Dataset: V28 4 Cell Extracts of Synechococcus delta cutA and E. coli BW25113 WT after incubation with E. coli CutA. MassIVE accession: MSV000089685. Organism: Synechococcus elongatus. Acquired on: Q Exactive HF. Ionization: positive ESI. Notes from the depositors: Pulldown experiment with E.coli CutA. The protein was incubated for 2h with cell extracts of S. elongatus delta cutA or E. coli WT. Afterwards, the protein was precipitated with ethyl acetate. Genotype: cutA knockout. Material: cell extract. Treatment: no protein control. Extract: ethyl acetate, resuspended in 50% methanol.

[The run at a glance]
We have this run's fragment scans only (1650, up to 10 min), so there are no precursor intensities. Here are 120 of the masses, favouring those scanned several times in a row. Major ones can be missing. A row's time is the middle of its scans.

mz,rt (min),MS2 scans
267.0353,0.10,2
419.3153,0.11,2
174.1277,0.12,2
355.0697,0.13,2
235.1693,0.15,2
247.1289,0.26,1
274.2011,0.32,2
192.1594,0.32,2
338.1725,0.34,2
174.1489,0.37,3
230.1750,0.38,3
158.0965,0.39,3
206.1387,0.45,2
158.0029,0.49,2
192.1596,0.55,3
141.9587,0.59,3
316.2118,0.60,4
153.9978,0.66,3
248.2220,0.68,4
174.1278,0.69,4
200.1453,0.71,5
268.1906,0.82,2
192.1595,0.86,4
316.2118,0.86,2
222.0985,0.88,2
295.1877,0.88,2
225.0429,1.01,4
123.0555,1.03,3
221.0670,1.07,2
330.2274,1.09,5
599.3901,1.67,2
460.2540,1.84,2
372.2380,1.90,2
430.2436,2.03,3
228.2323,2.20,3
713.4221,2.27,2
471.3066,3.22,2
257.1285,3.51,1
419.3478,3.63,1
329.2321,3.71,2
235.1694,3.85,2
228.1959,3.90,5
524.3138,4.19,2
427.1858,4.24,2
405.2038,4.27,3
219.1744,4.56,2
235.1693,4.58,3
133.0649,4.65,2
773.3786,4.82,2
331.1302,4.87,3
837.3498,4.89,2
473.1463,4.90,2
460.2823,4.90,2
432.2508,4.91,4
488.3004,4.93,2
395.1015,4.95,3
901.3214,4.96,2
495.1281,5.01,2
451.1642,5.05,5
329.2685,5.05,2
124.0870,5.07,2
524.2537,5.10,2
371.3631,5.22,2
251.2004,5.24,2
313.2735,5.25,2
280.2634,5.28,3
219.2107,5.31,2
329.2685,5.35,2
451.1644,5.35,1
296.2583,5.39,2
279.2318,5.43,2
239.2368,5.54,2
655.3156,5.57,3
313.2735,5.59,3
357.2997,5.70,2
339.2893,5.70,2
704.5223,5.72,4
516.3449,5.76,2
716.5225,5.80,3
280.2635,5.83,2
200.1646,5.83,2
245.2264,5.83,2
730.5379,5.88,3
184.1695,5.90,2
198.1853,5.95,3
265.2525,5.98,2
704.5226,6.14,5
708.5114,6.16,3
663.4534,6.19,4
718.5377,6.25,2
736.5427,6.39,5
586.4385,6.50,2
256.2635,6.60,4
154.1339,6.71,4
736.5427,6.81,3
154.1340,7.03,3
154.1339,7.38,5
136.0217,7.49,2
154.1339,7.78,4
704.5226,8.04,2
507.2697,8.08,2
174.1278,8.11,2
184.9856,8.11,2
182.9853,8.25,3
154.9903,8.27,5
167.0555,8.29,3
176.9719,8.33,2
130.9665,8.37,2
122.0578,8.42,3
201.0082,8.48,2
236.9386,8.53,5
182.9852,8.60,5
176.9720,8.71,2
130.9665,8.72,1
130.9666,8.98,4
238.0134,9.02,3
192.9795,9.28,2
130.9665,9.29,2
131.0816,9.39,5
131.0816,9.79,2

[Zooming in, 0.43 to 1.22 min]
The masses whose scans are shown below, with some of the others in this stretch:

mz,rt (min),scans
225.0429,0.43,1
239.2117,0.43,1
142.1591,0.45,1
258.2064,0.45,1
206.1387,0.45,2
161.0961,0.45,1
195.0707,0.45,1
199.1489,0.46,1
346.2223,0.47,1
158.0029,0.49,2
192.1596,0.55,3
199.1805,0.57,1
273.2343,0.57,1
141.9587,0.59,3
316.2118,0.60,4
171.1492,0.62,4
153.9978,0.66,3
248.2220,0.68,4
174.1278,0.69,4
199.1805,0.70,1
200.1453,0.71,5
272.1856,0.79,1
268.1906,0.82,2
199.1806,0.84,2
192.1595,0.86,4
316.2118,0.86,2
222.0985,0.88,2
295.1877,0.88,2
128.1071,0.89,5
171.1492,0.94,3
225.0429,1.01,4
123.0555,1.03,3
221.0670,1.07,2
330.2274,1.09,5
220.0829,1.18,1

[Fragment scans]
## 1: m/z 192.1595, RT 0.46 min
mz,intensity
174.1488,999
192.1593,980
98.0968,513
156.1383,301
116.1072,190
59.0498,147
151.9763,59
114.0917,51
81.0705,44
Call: Level 2: Triisopropanolamine | C9H21NO3 | [M+H]+ | CC(O)CN(CC(C)O)CC(C)O.
Peaks:
  m/z 59.0498 C3H7O+ (C6H15NO2 lost)
  m/z 81.0705 C6H9+
  m/z 98.0968 C6H12N+
  m/z 114.0917 C6H12NO+
  m/z 116.1072 C6H14NO+ (C3H8O2 lost)
  m/z 156.1383 C9H18NO+ (2 H2O lost)
  m/z 174.1488 C9H20NO2+ (H2O lost)
  m/z 192.1593 C9H22NO3+ precursor

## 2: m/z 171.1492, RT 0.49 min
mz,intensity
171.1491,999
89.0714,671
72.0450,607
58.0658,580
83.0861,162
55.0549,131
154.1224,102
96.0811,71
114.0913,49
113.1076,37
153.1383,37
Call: C9H19N2O+; most likely C9H18N2O as [M+H]+. No structure assigned. Confidence 0.83.
Structure candidates for C9H18N2O [M+H]+, most likely first:
  CC1(C)CC(=NO)CC(C)(C)N1 0.10
  none of these 0.90
Peaks:
  m/z 55.0549 C4H7+ (C5H12N2O lost)
  m/z 58.0658 C3H8N+ (C6H11NO lost)
  m/z 72.0450 C3H6NO+ (C6H13N lost)
  m/z 83.0861 C6H11+ (C3H8N2O lost)
  m/z 89.0714 C3H9N2O+ (C6H10 lost)
  m/z 96.0811 C6H10N+ (C3H9NO lost)
  m/z 113.1076 C6H13N2+ (C3H6O lost)
  m/z 114.0913 C6H12NO+ (C3H7N lost)
  m/z 153.1383 C9H17N2+ (H2O lost)
  m/z 154.1224 C9H16NO+ (NH3 lost)
  m/z 171.1491 C9H19N2O+ precursor

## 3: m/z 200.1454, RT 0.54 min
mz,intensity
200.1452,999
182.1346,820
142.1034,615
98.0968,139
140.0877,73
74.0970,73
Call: [M+H]+ of Triisopropanolamine borate (C9H18BNO3); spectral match. CC1CN2CC(C)OB(O1)OC(C)C2

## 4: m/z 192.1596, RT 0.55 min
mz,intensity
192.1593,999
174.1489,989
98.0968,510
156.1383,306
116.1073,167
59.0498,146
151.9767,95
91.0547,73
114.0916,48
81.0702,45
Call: Triisopropanolamine, C9H21NO3, [M+H]+, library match (level 2). SMILES N(CC(C)O)(CC(C)O)CC(C)O.
Peaks:
  m/z 59.0498 C3H7O+ (C6H15NO2 lost)
  m/z 81.0702 C6H9+
  m/z 98.0968 C6H12N+
  m/z 114.0916 C6H12NO+
  m/z 116.1073 C6H14NO+ (C3H8O2 lost)
  m/z 156.1383 C9H18NO+ (2 H2O lost)
  m/z 174.1489 C9H20NO2+ (H2O lost)
  m/z 192.1593 C9H22NO3+ precursor

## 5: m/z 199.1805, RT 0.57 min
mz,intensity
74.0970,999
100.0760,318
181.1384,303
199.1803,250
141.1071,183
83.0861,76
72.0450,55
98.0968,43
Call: C11H23N2O+; most likely C11H22N2O as [M+H]+. No structure assigned. Confidence 0.92.
Structure candidates for C11H22N2O [M+H]+, most likely first:
  3-cyclohexyl-1,1-diethylurea, CCN(CC)C(=O)NC1CCCCC1 0.20
  none of these 0.80
Peaks:
  m/z 72.0450 C3H6NO+ (C8H17N lost)
  m/z 74.0970 C4H12N+ (C7H11NO lost)
  m/z 83.0861 C6H11+ (C5H12N2O lost)
  m/z 98.0968 C6H12N+ (C5H11NO lost)
  m/z 100.0760 C5H10NO+ (C6H13N lost)
  m/z 199.1803 C11H23N2O+ precursor

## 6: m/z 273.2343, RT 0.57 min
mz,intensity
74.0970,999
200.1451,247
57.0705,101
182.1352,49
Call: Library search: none. No formula scored well. Small ions: 74.0970 C4H12N+, 57.0705 C4H9+.

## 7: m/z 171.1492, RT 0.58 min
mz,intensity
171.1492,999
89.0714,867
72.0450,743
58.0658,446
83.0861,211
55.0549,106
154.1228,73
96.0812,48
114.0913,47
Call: C9H19N2O+; most likely C9H18N2O as [M+H]+. No structure assigned. Confidence 0.93.
Structure candidates for C9H18N2O [M+H]+, most likely first:
  3-Cyclohexyl-1,1-dimethylurea, CN(C)C(=O)NC1CCCCC1 0.43
  none of these 0.57
Peaks:
  m/z 55.0549 C4H7+ (C5H12N2O lost)
  m/z 58.0658 C3H8N+ (C6H11NO lost)
  m/z 72.0450 C3H6NO+ (C6H13N lost)
  m/z 83.0861 C6H11+ (C3H8N2O lost)
  m/z 89.0714 C3H9N2O+ (C6H10 lost)
  m/z 96.0812 C6H10N+ (C3H9NO lost)
  m/z 114.0913 C6H12NO+ (C3H7N lost)
  m/z 154.1228 C9H16NO+ (NH3 lost)
  m/z 171.1492 C9H19N2O+ precursor

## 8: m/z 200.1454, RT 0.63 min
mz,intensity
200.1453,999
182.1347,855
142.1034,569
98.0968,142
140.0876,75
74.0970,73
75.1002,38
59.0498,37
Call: [M+H]+ of Triisopropanolamine borate (C9H18BNO3); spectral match. CC1CN2CC(C)OB(O1)OC(C)C2

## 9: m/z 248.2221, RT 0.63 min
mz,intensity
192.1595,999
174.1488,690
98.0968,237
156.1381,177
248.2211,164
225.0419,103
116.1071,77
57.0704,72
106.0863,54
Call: C13H30NO3+; most likely C13H29NO3 as [M+H]+. No structure assigned. Confidence 0.91.
Peaks:
  m/z 57.0704 C4H9+ (C9H21NO3 lost)
  m/z 98.0968 C6H12N+
  m/z 106.0863 C4H12NO2+ (C9H18O lost)
  m/z 116.1071 C6H14NO+ (C7H16O2 lost)
  m/z 174.1488 C9H20NO2+ (C4H10O lost)
  m/z 192.1595 C9H22NO3+ (C4H8 lost)
  m/z 248.2211 C13H30NO3+ precursor

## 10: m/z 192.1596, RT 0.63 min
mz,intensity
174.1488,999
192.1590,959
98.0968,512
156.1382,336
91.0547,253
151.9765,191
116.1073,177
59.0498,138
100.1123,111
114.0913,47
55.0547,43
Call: C9H21NO3, [M+H]+: Triisopropanolamine or an isomer (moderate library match). CC(O)CN(CC(C)O)CC(C)O.
Peaks:
  m/z 59.0498 C3H7O+ (C6H15NO2 lost)
  m/z 98.0968 C6H12N+
  m/z 114.0913 C6H12NO+
  m/z 116.1073 C6H14NO+ (C3H8O2 lost)
  m/z 156.1382 C9H18NO+ (2 H2O lost)
  m/z 174.1488 C9H20NO2+ (H2O lost)
  m/z 192.1590 C9H22NO3+ precursor

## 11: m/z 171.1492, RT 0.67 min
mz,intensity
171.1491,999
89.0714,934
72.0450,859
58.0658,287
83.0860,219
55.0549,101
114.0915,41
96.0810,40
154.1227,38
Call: C9H19N2O+; most likely C9H18N2O as [M+H]+. No structure assigned. Confidence 0.88.
Structure candidates for C9H18N2O [M+H]+, most likely first:
  3-Cyclohexyl-1,1-dimethylurea, CN(C)C(=O)NC1CCCCC1 0.27
  none of these 0.73
Peaks:
  m/z 55.0549 C4H7+ (C5H12N2O lost)
  m/z 58.0658 C3H8N+ (C6H11NO lost)
  m/z 72.0450 C3H6NO+ (C6H13N lost)
  m/z 83.0860 C6H11+ (C3H8N2O lost)
  m/z 89.0714 C3H9N2O+ (C6H10 lost)
  m/z 96.0810 C6H10N+ (C3H9NO lost)
  m/z 114.0915 C6H12NO+ (C3H7N lost)
  m/z 154.1227 C9H16NO+ (NH3 lost)
  m/z 171.1491 C9H19N2O+ precursor

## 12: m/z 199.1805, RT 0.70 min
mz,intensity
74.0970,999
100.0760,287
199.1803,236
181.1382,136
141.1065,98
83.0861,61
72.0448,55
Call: C11H23N2O+; most likely C11H22N2O as [M+H]+. No structure assigned. Confidence 0.94. Likely class: Organic carbonic acids and derivatives.
Structure candidates for C11H22N2O [M+H]+, most likely first:
  3-cyclohexyl-1,1-diethylurea, CCN(CC)C(=O)NC1CCCCC1 0.20
  none of these 0.80
Peaks:
  m/z 72.0448 C3H6NO+ (C8H17N lost)
  m/z 74.0970 C4H12N+ (C7H11NO lost)
  m/z 83.0861 C6H11+ (C5H12N2O lost)
  m/z 100.0760 C5H10NO+ (C6H13N lost)
  m/z 199.1803 C11H23N2O+ precursor

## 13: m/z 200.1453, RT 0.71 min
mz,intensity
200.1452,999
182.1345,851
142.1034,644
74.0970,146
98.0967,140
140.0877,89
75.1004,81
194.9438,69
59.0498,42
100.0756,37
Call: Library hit: Triisopropanolamine borate; C9H18BNO3; [M+H]+; CC1CN2CC(C)OB(O1)OC(C)C2.

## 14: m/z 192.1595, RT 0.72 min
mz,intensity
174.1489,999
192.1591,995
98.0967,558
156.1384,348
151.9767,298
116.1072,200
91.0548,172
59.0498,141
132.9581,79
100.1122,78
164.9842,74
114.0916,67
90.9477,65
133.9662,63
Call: Tentative: Triisopropanolamine (C9H21NO3, [M+H]+), CC(O)CN(CC(C)O)CC(C)O, or a close isomer.
Peaks:
  m/z 59.0498 C3H7O+ (C6H15NO2 lost)
  m/z 98.0967 C6H12N+
  m/z 114.0916 C6H12NO+
  m/z 116.1072 C6H14NO+ (C3H8O2 lost)
  m/z 156.1384 C9H18NO+ (2 H2O lost)
  m/z 174.1489 C9H20NO2+ (H2O lost)
  m/z 192.1591 C9H22NO3+ precursor

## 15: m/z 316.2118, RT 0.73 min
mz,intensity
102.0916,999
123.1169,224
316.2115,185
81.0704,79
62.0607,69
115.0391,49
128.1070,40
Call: C16H30NO5+; most likely C16H29NO5 as [M+H]+. No structure assigned. Confidence 0.90. Likely class: Fatty Acyls.
Structure candidates for C16H29NO5 [M+H]+, most likely first:
  COC(=O)CCC(=O)OCCN1C(C)(C)CC(O)CC1(C)C 0.11
  CC1(C)CC(OC(=O)CCCC(=O)O)CC(C)(C)N1CCO (in silico) 0.03
  COC(=O)CCC(=O)OC1CC(C)(C)N(CCO)C(C)(C)C1 (in silico) 0.03
  none of these 0.83
Peaks:
  m/z 62.0607 C2H8NO+
  m/z 81.0704 C6H9+
  m/z 102.0916 C5H12NO+
  m/z 115.0391 C5H7O3+
  m/z 123.1169 C9H15+ (C7H15NO5 lost)
  m/z 128.1070 C7H14NO+ (C9H16O4 lost)
  m/z 316.2115 C16H30NO5+ precursor

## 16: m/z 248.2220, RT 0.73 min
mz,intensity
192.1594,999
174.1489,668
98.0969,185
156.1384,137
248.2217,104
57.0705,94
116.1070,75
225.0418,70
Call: C13H30NO3+; most likely C13H29NO3 as [M+H]+. No structure assigned. Confidence 0.91.
Peaks:
  m/z 57.0705 C4H9+ (C9H21NO3 lost)
  m/z 98.0969 C6H12N+
  m/z 116.1070 C6H14NO+ (C7H16O2 lost)
  m/z 174.1489 C9H20NO2+ (C4H10O lost)
  m/z 192.1594 C9H22NO3+ (C4H8 lost)
  m/z 248.2217 C13H30NO3+ precursor

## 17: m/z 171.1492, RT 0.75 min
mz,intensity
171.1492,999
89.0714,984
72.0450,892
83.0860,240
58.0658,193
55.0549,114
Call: C9H19N2O+; most likely C9H18N2O as [M+H]+. No structure assigned. Confidence 0.89.
Structure candidates for C9H18N2O [M+H]+, most likely first:
  3-Cyclohexyl-1,1-dimethylurea, CN(C)C(=O)NC1CCCCC1 0.28
  none of these 0.72
Peaks:
  m/z 55.0549 C4H7+ (C5H12N2O lost)
  m/z 58.0658 C3H8N+ (C6H11NO lost)
  m/z 72.0450 C3H6NO+ (C6H13N lost)
  m/z 83.0860 C6H11+ (C3H8N2O lost)
  m/z 89.0714 C3H9N2O+ (C6H10 lost)
  m/z 171.1492 C9H19N2O+ precursor

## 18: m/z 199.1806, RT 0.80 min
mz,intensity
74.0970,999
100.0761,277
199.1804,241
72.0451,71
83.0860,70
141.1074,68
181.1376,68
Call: C11H23N2O+; most likely C11H22N2O as [M+H]+. No structure assigned. Confidence 0.95. Likely class: Organic carbonic acids and derivatives.
Structure candidates for C11H22N2O [M+H]+, most likely first:
  3-cyclohexyl-1,1-diethylurea, CCN(CC)C(=O)NC1CCCCC1 0.20
  none of these 0.80
Peaks:
  m/z 72.0451 C3H6NO+ (C8H17N lost)
  m/z 74.0970 C4H12N+ (C7H11NO lost)
  m/z 83.0860 C6H11+ (C5H12N2O lost)
  m/z 100.0761 C5H10NO+ (C6H13N lost)
  m/z 199.1804 C11H23N2O+ precursor

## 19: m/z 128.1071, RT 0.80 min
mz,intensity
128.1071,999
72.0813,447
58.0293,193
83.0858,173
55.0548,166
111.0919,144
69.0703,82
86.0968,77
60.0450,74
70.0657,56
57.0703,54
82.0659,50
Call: The ion is C7H14NO+. Confidence 0.97.
Peaks:
  m/z 55.0548 C4H7+ (C3H7NO lost)
  m/z 57.0703 C4H9+ (C3H5NO lost)
  m/z 58.0293 C2H4NO+ (C5H10 lost)
  m/z 60.0450 C2H6NO+ (C5H8 lost)
  m/z 69.0703 C5H9+ (C2H5NO lost)
  m/z 70.0657 C4H8N+ (C3H6O lost)
  m/z 72.0813 C4H10N+ (C3H4O lost)
  m/z 82.0659 C5H8N+ (C2H6O lost)
  m/z 83.0858 C6H11+ (CH3NO lost)
  m/z 86.0968 C5H12N+ (C2H2O lost)
  m/z 128.1071 C7H14NO+ precursor

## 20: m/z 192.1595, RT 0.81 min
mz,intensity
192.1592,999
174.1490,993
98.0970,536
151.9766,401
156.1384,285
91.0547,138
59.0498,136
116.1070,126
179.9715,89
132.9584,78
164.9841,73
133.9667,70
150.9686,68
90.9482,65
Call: The ion is C9H22NO3+. Confidence 1.00.
Peaks:
  m/z 59.0498 C3H7O+ (C6H15NO2 lost)
  m/z 91.0547 C7H7+
  m/z 98.0970 C6H12N+
  m/z 116.1070 C6H14NO+ (C3H8O2 lost)
  m/z 156.1384 C9H18NO+ (2 H2O lost)
  m/z 174.1490 C9H20NO2+ (H2O lost)
  m/z 192.1592 C9H22NO3+ precursor

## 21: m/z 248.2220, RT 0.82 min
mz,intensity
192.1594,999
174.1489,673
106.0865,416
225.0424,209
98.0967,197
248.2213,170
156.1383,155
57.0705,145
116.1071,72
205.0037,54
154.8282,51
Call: C13H30NO3+; most likely C13H29NO3 as [M+H]+. No structure assigned. Confidence 0.91.
Peaks:
  m/z 57.0705 C4H9+ (C9H21NO3 lost)
  m/z 98.0967 C6H12N+
  m/z 106.0865 C4H12NO2+ (C9H18O lost)
  m/z 116.1071 C6H14NO+ (C7H16O2 lost)
  m/z 174.1489 C9H20NO2+ (C4H10O lost)
  m/z 192.1594 C9H22NO3+ (C4H8 lost)
  m/z 248.2213 C13H30NO3+ precursor

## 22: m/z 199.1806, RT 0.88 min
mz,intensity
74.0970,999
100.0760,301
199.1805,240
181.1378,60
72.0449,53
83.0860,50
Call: C11H23N2O+; most likely C11H22N2O as [M+H]+. No structure assigned. Confidence 0.95. Likely class: Organic carbonic acids and derivatives.
Structure candidates for C11H22N2O [M+H]+, most likely first:
  3-cyclohexyl-1,1-diethylurea, CCN(CC)C(=O)NC1CCCCC1 0.20
  none of these 0.80
Peaks:
  m/z 72.0449 C3H6NO+ (C8H17N lost)
  m/z 74.0970 C4H12N+ (C7H11NO lost)
  m/z 83.0860 C6H11+ (C5H12N2O lost)
  m/z 100.0760 C5H10NO+ (C6H13N lost)
  m/z 199.1805 C11H23N2O+ precursor

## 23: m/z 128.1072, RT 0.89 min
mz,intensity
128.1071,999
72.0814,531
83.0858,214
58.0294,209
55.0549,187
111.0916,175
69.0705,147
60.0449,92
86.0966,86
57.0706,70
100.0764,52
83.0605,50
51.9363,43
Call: The ion is C7H14NO+. Confidence 0.97.
Peaks:
  m/z 55.0549 C4H7+ (C3H7NO lost)
  m/z 57.0706 C4H9+ (C3H5NO lost)
  m/z 58.0294 C2H4NO+ (C5H10 lost)
  m/z 60.0449 C2H6NO+ (C5H8 lost)
  m/z 69.0705 C5H9+ (C2H5NO lost)
  m/z 72.0814 C4H10N+ (C3H4O lost)
  m/z 83.0858 C6H11+ (CH3NO lost)
  m/z 86.0966 C5H12N+ (C2H2O lost)
  m/z 100.0764 C5H10NO+ (C2H4 lost)
  m/z 128.1071 C7H14NO+ precursor

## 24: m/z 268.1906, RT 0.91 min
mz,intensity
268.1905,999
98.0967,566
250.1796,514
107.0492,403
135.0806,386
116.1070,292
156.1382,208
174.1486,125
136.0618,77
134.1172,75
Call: C15H26NO3+; most likely C15H25NO3 as [M+H]+. No structure assigned. Confidence 0.94.
Structure candidates for C15H25NO3 [M+H]+, most likely first:
  CC(O)CN(CC(C)O)C(C)COc1ccccc1 (in silico) 0.23
  none of these 0.77
Peaks:
  m/z 98.0967 C6H12N+ (C9H14O3 lost)
  m/z 107.0492 C7H7O+ (C8H19NO2 lost)
  m/z 116.1070 C6H14NO+ (C9H12O2 lost)
  m/z 134.1172 C6H16NO2+ (C9H10O lost)
  m/z 135.0806 C9H11O+ (C6H15NO2 lost)
  m/z 156.1382 C9H18NO+ (C6H8O2 lost)
  m/z 174.1486 C9H20NO2+ (C6H6O lost)
  m/z 268.1905 C15H26NO3+ precursor

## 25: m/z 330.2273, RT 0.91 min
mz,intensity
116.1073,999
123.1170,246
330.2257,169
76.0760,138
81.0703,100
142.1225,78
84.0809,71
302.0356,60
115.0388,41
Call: C17H32NO5+; most likely C17H31NO5 as [M+H]+. No structure assigned. Confidence 0.97.
Structure candidates for C17H31NO5 [M+H]+, most likely first:
  COCCN1C(C)(C)CC(OC(=O)CCCC(=O)O)CC1(C)C (in silico) 0.09
  COCCN1C(C)(C)CC(OC(=O)CCC(=O)OC)CC1(C)C (in silico) 0.06
  none of these 0.85
Peaks:
  m/z 76.0760 C3H10NO+
  m/z 81.0703 C6H9+
  m/z 84.0809 C5H10N+
  m/z 115.0388 C5H7O3+
  m/z 116.1073 C6H14NO+
  m/z 123.1170 C9H15+
  m/z 142.1225 C8H16NO+ (C9H16O4 lost)
  m/z 330.2257 C17H32NO5+ precursor

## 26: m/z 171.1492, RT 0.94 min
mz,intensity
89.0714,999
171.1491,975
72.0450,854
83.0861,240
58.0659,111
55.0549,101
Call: C9H19N2O+; most likely C9H18N2O as [M+H]+. No structure assigned. Confidence 0.90.
Structure candidates for C9H18N2O [M+H]+, most likely first:
  3-Cyclohexyl-1,1-dimethylurea, CN(C)C(=O)NC1CCCCC1 0.28
  none of these 0.72
Peaks:
  m/z 55.0549 C4H7+ (C5H12N2O lost)
  m/z 58.0659 C3H8N+ (C6H11NO lost)
  m/z 72.0450 C3H6NO+ (C6H13N lost)
  m/z 83.0861 C6H11+ (C3H8N2O lost)
  m/z 89.0714 C3H9N2O+ (C6H10 lost)
  m/z 171.1491 C9H19N2O+ precursor

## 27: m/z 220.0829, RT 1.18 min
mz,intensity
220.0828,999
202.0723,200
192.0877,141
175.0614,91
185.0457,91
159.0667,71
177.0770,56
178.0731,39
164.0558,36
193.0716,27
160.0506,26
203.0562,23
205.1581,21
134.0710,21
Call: [M+H]+ of C9H9N5O2; probably 2-amino-6-propanoyl-3H-pteridin-4-one, CCC(=O)c1cnc2nc(N)[nH]c(=O)c2n1 or a near isomer. Confidence 0.71. Likely class: Pteridines and derivatives.
Structure candidates for C9H9N5O2 [M+H]+, most likely first:
  2-amino-6-propanoyl-3H-pteridin-4-one, CCC(=O)c1cnc2nc(N)[nH]c(=O)c2n1 0.47
  Nc1nc2n[nH]c(CC#CCO)c2c(=O)[nH]1 0.07
  none of these 0.46
Peaks:
  m/z 134.0710 C7H8N3+ (C2H2N2O2 lost)
  m/z 159.0667 C8H7N4+ (CH3NO2 lost)
  m/z 160.0506 C8H6N3O+ (CH4N2O lost)
  m/z 175.0614 C8H7N4O+ (CH3NO lost)
  m/z 177.0770 C8H9N4O+ (HNCO lost)
  m/z 178.0731 C7H8N5O+ (C2H2O lost)
  m/z 185.0457 C9H5N4O+ (H2O + NH3 lost)
  m/z 192.0877 C8H10N5O+ (CO lost)
  m/z 202.0723 C9H8N5O+ (H2O lost)
  m/z 203.0562 C9H7N4O2+ (NH3 lost)
  m/z 220.0828 C9H10N5O2+ precursor

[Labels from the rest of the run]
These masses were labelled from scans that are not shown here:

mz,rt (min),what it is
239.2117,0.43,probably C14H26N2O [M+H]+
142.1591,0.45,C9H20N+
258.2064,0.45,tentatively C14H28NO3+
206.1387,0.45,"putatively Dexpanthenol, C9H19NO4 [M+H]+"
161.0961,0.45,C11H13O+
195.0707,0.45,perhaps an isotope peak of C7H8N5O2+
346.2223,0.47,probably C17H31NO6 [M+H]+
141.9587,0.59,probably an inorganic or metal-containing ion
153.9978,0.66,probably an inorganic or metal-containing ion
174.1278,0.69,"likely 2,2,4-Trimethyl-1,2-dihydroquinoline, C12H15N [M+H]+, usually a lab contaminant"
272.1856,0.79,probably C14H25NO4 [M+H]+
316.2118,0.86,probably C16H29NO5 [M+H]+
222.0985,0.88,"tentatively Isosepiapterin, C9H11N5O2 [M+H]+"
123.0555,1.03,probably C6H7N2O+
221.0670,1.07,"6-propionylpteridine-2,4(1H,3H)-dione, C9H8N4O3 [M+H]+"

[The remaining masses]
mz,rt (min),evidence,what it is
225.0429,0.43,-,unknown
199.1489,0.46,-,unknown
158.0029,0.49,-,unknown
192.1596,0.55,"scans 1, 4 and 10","putatively Triisopropanolamine, C9H21NO3 [M+H]+, usually a lab contaminant"
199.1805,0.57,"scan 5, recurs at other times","probably C11H22N2O [M+H]+ (perhaps background, or a peak's tail)"
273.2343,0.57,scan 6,unknown
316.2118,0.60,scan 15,probably C16H29NO5 [M+H]+
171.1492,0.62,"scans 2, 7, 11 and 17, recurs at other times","probably C9H18N2O [M+H]+ (perhaps background, or a peak's tail)"
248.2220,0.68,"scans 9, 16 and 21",probably C13H29NO3 [M+H]+
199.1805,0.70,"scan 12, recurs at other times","probably C11H22N2O [M+H]+ (perhaps background, or a peak's tail)"
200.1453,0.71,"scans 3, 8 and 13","putatively Triisopropanolamine borate, C9H18BNO3 [M+H]+, usually a lab contaminant"
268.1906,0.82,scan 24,probably C15H25NO3 [M+H]+
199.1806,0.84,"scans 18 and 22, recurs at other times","probably C11H22N2O [M+H]+ (perhaps background, or a peak's tail)"
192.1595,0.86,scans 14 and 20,"tentatively Triisopropanolamine or an isomer, C9H21NO3 [M+H]+, usually a lab contaminant"
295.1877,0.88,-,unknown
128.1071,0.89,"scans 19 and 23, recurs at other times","C7H14NO+ (perhaps background, or a peak's tail)"
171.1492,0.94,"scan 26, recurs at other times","probably C9H18N2O [M+H]+ (perhaps background, or a peak's tail)"
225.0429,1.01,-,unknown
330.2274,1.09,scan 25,probably C17H31NO5 [M+H]+
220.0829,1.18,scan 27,"likely 2-amino-6-propanoyl-3H-pteridin-4-one or an isomer, C9H9N5O2 [M+H]+"